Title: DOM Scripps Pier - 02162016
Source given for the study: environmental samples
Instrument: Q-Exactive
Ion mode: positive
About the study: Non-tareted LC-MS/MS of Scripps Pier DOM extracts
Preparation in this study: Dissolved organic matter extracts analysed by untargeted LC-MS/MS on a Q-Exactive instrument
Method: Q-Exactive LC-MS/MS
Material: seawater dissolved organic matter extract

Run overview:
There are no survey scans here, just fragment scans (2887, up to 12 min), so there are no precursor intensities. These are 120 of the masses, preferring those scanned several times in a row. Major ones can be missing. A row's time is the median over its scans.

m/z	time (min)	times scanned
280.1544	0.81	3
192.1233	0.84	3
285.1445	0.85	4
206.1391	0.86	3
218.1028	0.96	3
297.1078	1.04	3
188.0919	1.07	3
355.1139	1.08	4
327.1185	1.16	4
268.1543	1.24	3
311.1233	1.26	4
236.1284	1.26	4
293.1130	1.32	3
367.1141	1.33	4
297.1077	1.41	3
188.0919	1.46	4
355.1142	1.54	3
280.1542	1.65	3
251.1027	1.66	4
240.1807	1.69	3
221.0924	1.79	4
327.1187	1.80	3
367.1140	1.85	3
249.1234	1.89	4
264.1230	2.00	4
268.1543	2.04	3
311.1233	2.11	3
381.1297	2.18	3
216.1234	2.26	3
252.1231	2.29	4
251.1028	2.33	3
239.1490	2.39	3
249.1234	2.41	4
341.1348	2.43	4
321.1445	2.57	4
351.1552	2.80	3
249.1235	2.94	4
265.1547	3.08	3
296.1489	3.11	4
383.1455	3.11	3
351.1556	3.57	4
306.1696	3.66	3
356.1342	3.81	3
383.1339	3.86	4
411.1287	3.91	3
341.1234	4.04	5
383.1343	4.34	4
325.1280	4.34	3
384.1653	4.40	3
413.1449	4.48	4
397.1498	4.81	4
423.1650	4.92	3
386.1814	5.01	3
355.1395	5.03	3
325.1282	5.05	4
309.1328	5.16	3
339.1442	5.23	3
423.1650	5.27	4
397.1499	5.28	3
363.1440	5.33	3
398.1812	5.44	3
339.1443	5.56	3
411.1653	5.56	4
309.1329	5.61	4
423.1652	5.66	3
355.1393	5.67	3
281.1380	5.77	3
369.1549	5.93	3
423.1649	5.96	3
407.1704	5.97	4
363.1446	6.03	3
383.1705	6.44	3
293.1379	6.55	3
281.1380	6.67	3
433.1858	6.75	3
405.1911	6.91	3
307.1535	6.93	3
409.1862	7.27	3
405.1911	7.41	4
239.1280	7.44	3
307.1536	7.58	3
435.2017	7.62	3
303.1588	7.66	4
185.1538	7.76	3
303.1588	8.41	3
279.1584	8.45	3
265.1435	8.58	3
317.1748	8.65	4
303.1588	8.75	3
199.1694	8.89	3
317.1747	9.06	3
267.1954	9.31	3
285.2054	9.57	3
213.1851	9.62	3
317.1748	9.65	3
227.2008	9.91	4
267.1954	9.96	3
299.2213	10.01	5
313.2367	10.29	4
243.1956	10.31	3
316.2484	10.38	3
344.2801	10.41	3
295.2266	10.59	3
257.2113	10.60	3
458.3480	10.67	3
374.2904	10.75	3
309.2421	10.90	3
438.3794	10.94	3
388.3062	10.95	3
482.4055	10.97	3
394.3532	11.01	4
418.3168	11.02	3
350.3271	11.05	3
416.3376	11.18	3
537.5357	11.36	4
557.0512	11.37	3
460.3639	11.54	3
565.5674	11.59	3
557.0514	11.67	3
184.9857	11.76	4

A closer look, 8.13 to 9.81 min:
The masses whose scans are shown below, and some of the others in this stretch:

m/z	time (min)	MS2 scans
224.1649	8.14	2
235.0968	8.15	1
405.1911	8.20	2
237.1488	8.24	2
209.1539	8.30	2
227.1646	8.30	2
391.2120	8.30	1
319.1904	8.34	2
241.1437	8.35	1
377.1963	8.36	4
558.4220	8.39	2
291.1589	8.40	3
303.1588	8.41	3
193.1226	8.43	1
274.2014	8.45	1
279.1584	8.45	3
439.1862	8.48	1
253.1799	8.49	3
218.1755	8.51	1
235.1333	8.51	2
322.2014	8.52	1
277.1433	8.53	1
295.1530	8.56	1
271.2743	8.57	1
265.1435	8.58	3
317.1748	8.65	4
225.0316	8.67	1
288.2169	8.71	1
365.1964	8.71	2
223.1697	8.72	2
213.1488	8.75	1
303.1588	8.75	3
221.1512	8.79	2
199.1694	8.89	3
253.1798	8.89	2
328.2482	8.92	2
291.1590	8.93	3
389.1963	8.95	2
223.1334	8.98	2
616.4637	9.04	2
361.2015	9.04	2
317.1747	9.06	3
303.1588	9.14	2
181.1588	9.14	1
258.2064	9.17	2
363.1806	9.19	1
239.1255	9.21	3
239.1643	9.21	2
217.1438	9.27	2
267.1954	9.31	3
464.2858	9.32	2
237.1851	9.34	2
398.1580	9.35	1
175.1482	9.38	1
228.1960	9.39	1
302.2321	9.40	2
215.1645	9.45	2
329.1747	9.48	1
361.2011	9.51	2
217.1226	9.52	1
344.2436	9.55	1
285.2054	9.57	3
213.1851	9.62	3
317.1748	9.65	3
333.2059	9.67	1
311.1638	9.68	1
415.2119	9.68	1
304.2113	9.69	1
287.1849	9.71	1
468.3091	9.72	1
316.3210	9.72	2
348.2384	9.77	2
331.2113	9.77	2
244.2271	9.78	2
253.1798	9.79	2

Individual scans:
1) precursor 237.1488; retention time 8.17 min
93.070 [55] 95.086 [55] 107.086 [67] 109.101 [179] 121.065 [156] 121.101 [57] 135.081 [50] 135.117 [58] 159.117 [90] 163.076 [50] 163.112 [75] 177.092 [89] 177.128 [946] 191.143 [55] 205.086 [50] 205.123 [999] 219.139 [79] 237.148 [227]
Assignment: Peaks explained: 205.123 C13H17O2+, 177.128 C12H17O+, 121.065 C8H9O+, 109.101 C8H13+. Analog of Methyl jasmonate (CCC=CCC1C(=O)CCC1CC(=O)OC); mass difference +12.0000, +C. Likely C14H20O3, observed as [M+H]+. Treat the relationship as a lead only.

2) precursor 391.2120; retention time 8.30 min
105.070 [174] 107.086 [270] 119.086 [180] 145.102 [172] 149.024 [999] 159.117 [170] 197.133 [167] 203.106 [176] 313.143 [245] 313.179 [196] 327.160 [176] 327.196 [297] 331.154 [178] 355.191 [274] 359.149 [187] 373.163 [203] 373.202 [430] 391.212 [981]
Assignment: Ion formula C22H31O6+; adduct and structure open.

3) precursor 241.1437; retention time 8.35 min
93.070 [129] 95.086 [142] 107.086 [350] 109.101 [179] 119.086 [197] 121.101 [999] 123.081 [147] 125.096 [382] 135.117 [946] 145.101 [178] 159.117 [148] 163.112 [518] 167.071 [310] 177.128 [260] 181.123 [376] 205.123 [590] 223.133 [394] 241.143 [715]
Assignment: Fragments: 205.123 C13H17O2+, 163.112 C11H15O+, 135.117 C10H15+, 121.101 C9H13+. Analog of 3-Butylidene-6,7-dihydroxy-4,5,6,7-tetrahydro-2-benzofuran-1(3H)-one (CCC=Cc1oc(O)c2c1CCC(O)C2O); mass difference +16.0313, +CH4. Formula C13H20O4, [M+H]+. The scaffold is a hypothesis.

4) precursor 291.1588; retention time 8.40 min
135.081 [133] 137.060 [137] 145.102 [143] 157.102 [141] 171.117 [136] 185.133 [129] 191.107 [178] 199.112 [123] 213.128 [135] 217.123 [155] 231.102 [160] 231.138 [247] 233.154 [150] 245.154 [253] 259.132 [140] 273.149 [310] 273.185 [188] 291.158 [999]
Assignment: Fragment formulas: 273.149 C17H21O3+, 245.154 C16H21O2+, 231.138 C15H19O2+, 191.107 C12H15O2+. Ion formula C17H23O4+; adduct and structure open.

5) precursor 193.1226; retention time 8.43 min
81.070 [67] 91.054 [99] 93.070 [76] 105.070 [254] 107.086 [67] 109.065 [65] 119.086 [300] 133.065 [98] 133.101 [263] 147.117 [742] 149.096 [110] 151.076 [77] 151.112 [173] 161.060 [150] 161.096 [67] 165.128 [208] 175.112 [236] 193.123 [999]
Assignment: Peaks explained: 175.112 C12H15O+, 165.128 C11H17O+, 147.117 C11H15+, 133.101 C10H13+, 119.086 C9H11+, 105.070 C8H9+. Ion formula C12H17O2+; adduct and structure open.

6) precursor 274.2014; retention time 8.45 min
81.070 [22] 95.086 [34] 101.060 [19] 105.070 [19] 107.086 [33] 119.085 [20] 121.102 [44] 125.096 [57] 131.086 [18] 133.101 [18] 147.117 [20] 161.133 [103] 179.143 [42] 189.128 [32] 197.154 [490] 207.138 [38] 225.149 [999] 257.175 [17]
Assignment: Assigned product ions: 225.149 C13H21O3+, 197.154 C12H21O2+, 161.133 C12H17+, 125.096 C8H13O+. Ion formula C14H28NO4+; adduct and structure open.

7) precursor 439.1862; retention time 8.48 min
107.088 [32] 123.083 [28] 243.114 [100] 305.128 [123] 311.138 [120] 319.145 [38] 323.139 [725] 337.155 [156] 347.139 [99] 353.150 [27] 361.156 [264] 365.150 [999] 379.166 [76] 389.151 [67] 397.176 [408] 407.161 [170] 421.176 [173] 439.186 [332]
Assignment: Fragment formulas: 365.150 C21H21N2O4+, 323.139 C19H19N2O3+. Ion C24H27N2O6+, likely [M+H]+ of C24H26N2O6; structure open.

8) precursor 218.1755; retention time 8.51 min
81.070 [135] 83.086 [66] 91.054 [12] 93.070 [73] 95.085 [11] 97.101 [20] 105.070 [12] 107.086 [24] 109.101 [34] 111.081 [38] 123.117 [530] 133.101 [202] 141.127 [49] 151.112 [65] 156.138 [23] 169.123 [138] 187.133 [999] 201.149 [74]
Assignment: Fragment formulas: 187.133 C10H19O3+, 123.117 C9H15+. Ion formula C11H24NO3+; adduct and structure open. Class: Fatty Acyls.

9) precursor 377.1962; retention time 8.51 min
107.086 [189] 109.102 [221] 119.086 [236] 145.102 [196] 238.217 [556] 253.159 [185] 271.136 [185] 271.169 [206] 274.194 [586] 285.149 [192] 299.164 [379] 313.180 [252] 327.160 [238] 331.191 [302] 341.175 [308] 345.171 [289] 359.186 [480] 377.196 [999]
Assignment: Precursor loses H2O to 359.186, CH4O to 345.171, 2 H2O to 341.175, CH2O2 to 331.191. Assigned product ions: 359.186 C21H27O5+, 341.175 C21H25O4+, 331.191 C20H27O4+, 299.164 C19H23O3+. Ion C21H29O6+, likely [M+H]+ of C21H28O6; structure open. Class: Prenol lipids.

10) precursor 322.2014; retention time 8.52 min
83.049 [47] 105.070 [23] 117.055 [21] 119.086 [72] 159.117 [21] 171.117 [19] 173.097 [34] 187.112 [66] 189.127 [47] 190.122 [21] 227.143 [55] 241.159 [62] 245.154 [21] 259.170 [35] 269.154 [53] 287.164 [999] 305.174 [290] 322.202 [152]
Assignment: Assigned ions: 305.174 C18H25O4+, 287.164 C18H23O3+. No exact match. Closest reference: Psilostachyin B, C=C1C(=O)OC2C1CCC(C)=C1CCC(=O)OC12C ([M+NH4]+ 280.1543), shifted by +42.0470 (+C3H6). That gives C18H24O4 ([M+NH4]+). Treat the relationship as a lead only.

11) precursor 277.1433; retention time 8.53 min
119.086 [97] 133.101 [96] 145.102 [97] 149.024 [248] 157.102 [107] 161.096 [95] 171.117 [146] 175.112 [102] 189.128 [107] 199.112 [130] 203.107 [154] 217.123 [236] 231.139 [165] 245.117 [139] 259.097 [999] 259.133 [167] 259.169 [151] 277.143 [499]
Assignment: Precursor loses H2O to 259.133, CH4O to 245.117, CH2O2 to 231.139, C2H4O2 to 217.123. Assigned product ions: 259.133 C16H19O3+, 217.123 C14H17O2+, 149.024 C8H5O3+. Ion formula C16H21O4+; adduct and structure open.

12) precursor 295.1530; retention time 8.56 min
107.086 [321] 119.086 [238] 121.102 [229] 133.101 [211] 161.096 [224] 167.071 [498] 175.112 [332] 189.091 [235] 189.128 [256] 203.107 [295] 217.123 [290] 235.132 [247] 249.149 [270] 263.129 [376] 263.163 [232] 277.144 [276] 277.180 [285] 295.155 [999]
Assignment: Precursor loses H2O to 277.144, C2H4O2 to 235.132, C6H10O5 to 133.101. Assigned ions: 263.129 C15H19O4+, 175.112 C12H15O+, 167.071 C9H11O3+, 107.086 C8H11+. Ion C16H23O5+, likely [M+H]+ of C16H22O5; structure open.

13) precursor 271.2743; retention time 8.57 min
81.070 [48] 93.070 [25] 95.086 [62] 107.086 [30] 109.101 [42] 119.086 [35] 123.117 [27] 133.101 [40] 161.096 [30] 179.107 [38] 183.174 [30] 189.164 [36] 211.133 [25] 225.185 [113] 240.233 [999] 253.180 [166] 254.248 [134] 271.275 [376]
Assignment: Assigned product ions: 254.248 C16H32NO+, 240.233 C15H30NO+, 95.086 C7H11+. Ion C16H35N2O+, likely [M+H]+ of C16H34N2O; structure open.

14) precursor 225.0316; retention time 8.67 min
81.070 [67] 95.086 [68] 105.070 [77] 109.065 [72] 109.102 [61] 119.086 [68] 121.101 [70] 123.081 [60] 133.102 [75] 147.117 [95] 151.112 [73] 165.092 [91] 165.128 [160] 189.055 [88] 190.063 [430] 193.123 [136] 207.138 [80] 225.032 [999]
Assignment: Precursor loses HCl to 189.055. Fragments: 189.055 C11H9O3+, 109.065 C7H9O+, 105.070 C8H9+. Ion C11H10ClO3+, likely [M+H]+ of C11H9ClO3; structure open.

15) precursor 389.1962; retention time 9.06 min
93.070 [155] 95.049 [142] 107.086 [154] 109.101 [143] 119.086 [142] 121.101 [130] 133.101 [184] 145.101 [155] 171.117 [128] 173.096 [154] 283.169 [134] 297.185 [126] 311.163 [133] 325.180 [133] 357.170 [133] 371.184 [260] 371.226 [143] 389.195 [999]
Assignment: Precursor loses CH4O to 357.170, CH2O2 + H2O to 325.180. Peaks explained: 133.101 C10H13+, 93.070 C7H9+. Ion C22H29O6+, likely [M+H]+ of C22H28O6; structure open.

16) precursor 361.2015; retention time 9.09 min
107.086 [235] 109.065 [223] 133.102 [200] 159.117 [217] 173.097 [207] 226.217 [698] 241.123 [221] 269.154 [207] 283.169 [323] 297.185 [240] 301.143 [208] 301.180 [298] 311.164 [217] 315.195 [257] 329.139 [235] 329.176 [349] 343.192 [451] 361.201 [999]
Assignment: Precursor loses H2O to 343.192, CH4O to 329.176, CH2O2 to 315.195, C2H4O2 to 301.180. Ion formula C21H29O5+; adduct and structure open.

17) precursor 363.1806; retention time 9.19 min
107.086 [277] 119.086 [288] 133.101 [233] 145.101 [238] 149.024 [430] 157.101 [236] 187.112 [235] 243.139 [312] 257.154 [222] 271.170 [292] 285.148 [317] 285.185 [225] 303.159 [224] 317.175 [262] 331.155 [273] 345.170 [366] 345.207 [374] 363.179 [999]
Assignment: Precursor loses H2O to 345.170, CH4O to 331.155, CH2O2 to 317.175, C2H4O2 to 303.159. Fragment formulas: 345.170 C20H25O5+, 149.024 C8H5O3+. Ion C20H27O6+, likely [M+H]+ of C20H26O6; structure open.

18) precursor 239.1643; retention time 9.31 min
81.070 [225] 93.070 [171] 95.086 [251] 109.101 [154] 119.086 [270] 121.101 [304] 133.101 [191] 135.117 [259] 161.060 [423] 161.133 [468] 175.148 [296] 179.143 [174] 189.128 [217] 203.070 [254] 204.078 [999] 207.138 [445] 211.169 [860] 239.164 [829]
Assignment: Precursor loses CO to 211.169, CH4O to 207.138, C2H4O2 to 179.143, CH2O2 + H2O to 175.148. Assigned ions: 211.169 C13H23O2+, 207.138 C13H19O2+, 175.148 C13H19+, 161.133 C12H17+, 121.101 C9H13+, 119.086 C9H11+. Ion formula C14H23O3+; adduct and structure open.

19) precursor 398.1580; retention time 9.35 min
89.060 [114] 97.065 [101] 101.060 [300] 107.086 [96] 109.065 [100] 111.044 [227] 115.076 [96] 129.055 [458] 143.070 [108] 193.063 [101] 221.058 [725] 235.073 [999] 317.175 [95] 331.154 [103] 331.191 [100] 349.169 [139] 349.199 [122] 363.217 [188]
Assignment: Formula candidates: C15H29NO9P+ 0.52; C20H25NNaO6+ 0.13. Under C15H29NO9P+: assigned product ions: 235.073 C9H16O5P+, 221.058 C8H14O5P+.

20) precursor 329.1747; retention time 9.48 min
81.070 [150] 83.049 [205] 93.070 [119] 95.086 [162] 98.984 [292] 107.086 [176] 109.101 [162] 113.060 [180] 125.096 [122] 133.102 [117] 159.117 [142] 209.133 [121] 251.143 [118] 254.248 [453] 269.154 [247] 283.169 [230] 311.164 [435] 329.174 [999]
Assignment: Precursor loses H2O to 311.164, CH2O2 to 283.169, C2H4O2 to 269.154. Fragment formulas: 311.164 C20H23O3+, 269.154 C18H21O2+. Ion formula C20H25O4+; adduct and structure open.

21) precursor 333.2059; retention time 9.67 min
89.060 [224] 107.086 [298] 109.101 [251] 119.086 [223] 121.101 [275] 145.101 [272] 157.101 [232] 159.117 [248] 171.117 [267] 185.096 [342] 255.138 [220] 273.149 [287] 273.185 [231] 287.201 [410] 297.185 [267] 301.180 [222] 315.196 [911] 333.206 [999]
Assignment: Fragment formulas: 315.196 C20H27O3+, 287.201 C19H27O2+, 185.096 C13H13O+. Ion C20H29O4+, likely [M+H]+ of C20H28O4; structure open.

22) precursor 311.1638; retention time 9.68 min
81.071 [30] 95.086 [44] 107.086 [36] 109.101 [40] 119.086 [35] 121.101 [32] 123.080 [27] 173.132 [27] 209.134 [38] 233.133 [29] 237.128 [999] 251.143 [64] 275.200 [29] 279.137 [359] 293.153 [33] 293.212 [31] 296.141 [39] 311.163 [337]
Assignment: Fragment formulas: 251.143 C18H19O+, 237.128 C17H17O+, 95.086 C7H11+. Ion formula C20H23O3+; adduct and structure open.

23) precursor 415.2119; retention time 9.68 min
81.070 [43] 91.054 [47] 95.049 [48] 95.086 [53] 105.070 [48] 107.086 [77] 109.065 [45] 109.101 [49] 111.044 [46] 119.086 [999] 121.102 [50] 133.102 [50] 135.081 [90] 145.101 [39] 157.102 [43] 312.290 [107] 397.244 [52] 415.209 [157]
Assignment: Assigned ions: 135.081 C9H11O+, 119.086 C9H11+, 107.086 C8H11+, 95.086 C7H11+. Best ion formula, uncertain: C24H31O6+.

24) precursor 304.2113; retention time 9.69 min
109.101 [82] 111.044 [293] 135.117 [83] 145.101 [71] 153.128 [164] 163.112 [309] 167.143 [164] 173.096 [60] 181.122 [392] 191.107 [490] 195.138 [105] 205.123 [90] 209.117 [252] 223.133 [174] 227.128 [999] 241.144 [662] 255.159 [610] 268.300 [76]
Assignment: Assigned ions: 255.159 C14H23O4+, 241.144 C13H21O4+, 227.128 C12H19O4+. Ion C15H30NO5+, likely [M+NH4]+ of C15H26O5; structure open.

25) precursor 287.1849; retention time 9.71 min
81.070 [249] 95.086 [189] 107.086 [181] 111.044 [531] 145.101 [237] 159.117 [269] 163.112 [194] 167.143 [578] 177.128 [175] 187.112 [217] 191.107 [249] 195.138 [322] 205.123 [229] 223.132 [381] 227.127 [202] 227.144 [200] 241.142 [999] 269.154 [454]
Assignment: Elutes with scan 24, and together they fit one molecule, C15H26O5, as [M+NH4]+ there and [M+H]+ here. So this ion is probably C15H27O5+.

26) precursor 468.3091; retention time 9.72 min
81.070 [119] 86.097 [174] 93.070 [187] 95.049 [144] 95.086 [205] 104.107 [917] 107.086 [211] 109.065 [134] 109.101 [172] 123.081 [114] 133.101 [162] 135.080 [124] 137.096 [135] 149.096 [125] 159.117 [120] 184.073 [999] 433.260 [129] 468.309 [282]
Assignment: Peaks explained: 184.073 C5H15NO4P+, 107.086 C8H11+, 104.107 C5H14NO+, 95.086 C7H11+, 93.070 C7H9+, 86.097 C5H12N+. LPC 14:0, C22H46NO7P, [M+H]+; lysophosphatidylcholine by its class-specific fragments.

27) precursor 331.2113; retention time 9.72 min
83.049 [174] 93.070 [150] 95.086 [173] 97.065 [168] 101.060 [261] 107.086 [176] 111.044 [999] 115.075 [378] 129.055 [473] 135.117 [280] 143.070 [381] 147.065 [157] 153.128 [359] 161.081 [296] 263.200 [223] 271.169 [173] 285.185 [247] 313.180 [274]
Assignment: Ion C17H31O6+, likely [M+H]+ of C17H30O6; structure open. Class: Fatty Acyls.

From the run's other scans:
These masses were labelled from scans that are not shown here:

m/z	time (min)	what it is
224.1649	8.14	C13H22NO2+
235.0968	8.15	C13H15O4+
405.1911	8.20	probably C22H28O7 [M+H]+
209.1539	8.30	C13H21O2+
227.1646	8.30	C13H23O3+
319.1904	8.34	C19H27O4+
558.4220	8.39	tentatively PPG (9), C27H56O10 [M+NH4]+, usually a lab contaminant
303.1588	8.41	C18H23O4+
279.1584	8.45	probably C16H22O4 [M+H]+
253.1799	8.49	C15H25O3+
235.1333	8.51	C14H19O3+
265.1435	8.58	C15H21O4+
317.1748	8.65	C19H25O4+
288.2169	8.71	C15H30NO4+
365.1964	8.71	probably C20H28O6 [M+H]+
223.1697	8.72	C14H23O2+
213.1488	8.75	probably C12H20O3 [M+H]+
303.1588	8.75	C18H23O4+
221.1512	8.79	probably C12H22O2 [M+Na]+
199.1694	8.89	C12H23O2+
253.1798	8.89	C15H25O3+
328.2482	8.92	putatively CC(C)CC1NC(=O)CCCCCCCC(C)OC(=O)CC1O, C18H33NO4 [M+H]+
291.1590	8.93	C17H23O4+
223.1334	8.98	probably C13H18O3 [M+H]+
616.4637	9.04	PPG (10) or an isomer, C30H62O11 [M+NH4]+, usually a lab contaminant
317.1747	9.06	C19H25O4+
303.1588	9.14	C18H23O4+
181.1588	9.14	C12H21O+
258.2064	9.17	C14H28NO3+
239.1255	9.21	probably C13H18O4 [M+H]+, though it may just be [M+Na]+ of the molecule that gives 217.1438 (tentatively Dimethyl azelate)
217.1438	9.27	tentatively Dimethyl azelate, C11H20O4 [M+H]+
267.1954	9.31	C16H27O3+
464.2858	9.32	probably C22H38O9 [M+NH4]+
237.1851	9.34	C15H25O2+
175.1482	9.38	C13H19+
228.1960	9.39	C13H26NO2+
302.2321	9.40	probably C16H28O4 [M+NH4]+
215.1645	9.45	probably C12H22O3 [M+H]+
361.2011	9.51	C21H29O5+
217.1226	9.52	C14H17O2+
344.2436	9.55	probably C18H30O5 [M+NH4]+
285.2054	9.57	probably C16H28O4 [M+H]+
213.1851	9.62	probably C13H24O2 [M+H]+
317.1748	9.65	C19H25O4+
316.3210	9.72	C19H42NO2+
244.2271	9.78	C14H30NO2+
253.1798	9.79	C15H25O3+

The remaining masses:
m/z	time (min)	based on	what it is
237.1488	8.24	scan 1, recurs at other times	probably C14H20O3 [M+H]+ (perhaps background, or a peak's tail)
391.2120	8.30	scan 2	C22H31O6+
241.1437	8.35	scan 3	probably C13H20O4 [M+H]+
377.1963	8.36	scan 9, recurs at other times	probably C21H28O6 [M+H]+ (perhaps background, or a peak's tail)
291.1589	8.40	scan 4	C17H23O4+
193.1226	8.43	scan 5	C12H17O2+
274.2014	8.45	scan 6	C14H28NO4+
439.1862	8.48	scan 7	probably C24H26N2O6 [M+H]+
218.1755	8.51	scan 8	C11H24NO3+
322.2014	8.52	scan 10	probably C18H24O4 [M+NH4]+
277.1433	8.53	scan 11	C16H21O4+
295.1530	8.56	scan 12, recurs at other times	probably C16H22O5 [M+H]+ (perhaps background, or a peak's tail)
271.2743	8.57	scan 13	probably C16H34N2O [M+H]+
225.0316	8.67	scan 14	probably C11H9ClO3 [M+H]+
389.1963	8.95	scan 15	probably C22H28O6 [M+H]+
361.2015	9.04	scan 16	C21H29O5+
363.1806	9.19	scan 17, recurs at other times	probably C20H26O6 [M+H]+ (perhaps background, or a peak's tail)
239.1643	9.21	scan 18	C14H23O3+
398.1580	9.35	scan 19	unknown
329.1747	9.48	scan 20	C20H25O4+
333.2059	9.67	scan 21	probably C20H28O4 [M+H]+
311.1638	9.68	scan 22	C20H23O3+
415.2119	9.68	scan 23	tentatively C24H31O6+
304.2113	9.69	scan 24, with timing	probably [M+NH4]+ of the molecule that gives 287.1849 (C15H26O5)
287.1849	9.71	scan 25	probably C15H26O5 [M+H]+
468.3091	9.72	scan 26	LPC 14:0, C22H46NO7P [M+H]+
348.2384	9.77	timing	probably [M+NH4]+ of the molecule that gives 331.2113 (C17H30O6)
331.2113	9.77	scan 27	probably C17H30O6 [M+H]+

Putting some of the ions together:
- At 9.71 min, 2 masses probably come from one molecule, C15H26O5: 287.1849 [M+H]+ and 304.2113 [M+NH4]+.
- At 9.77 min, 2 masses probably come from one molecule, C17H30O6: 331.2113 [M+H]+ and 348.2384 [M+NH4]+.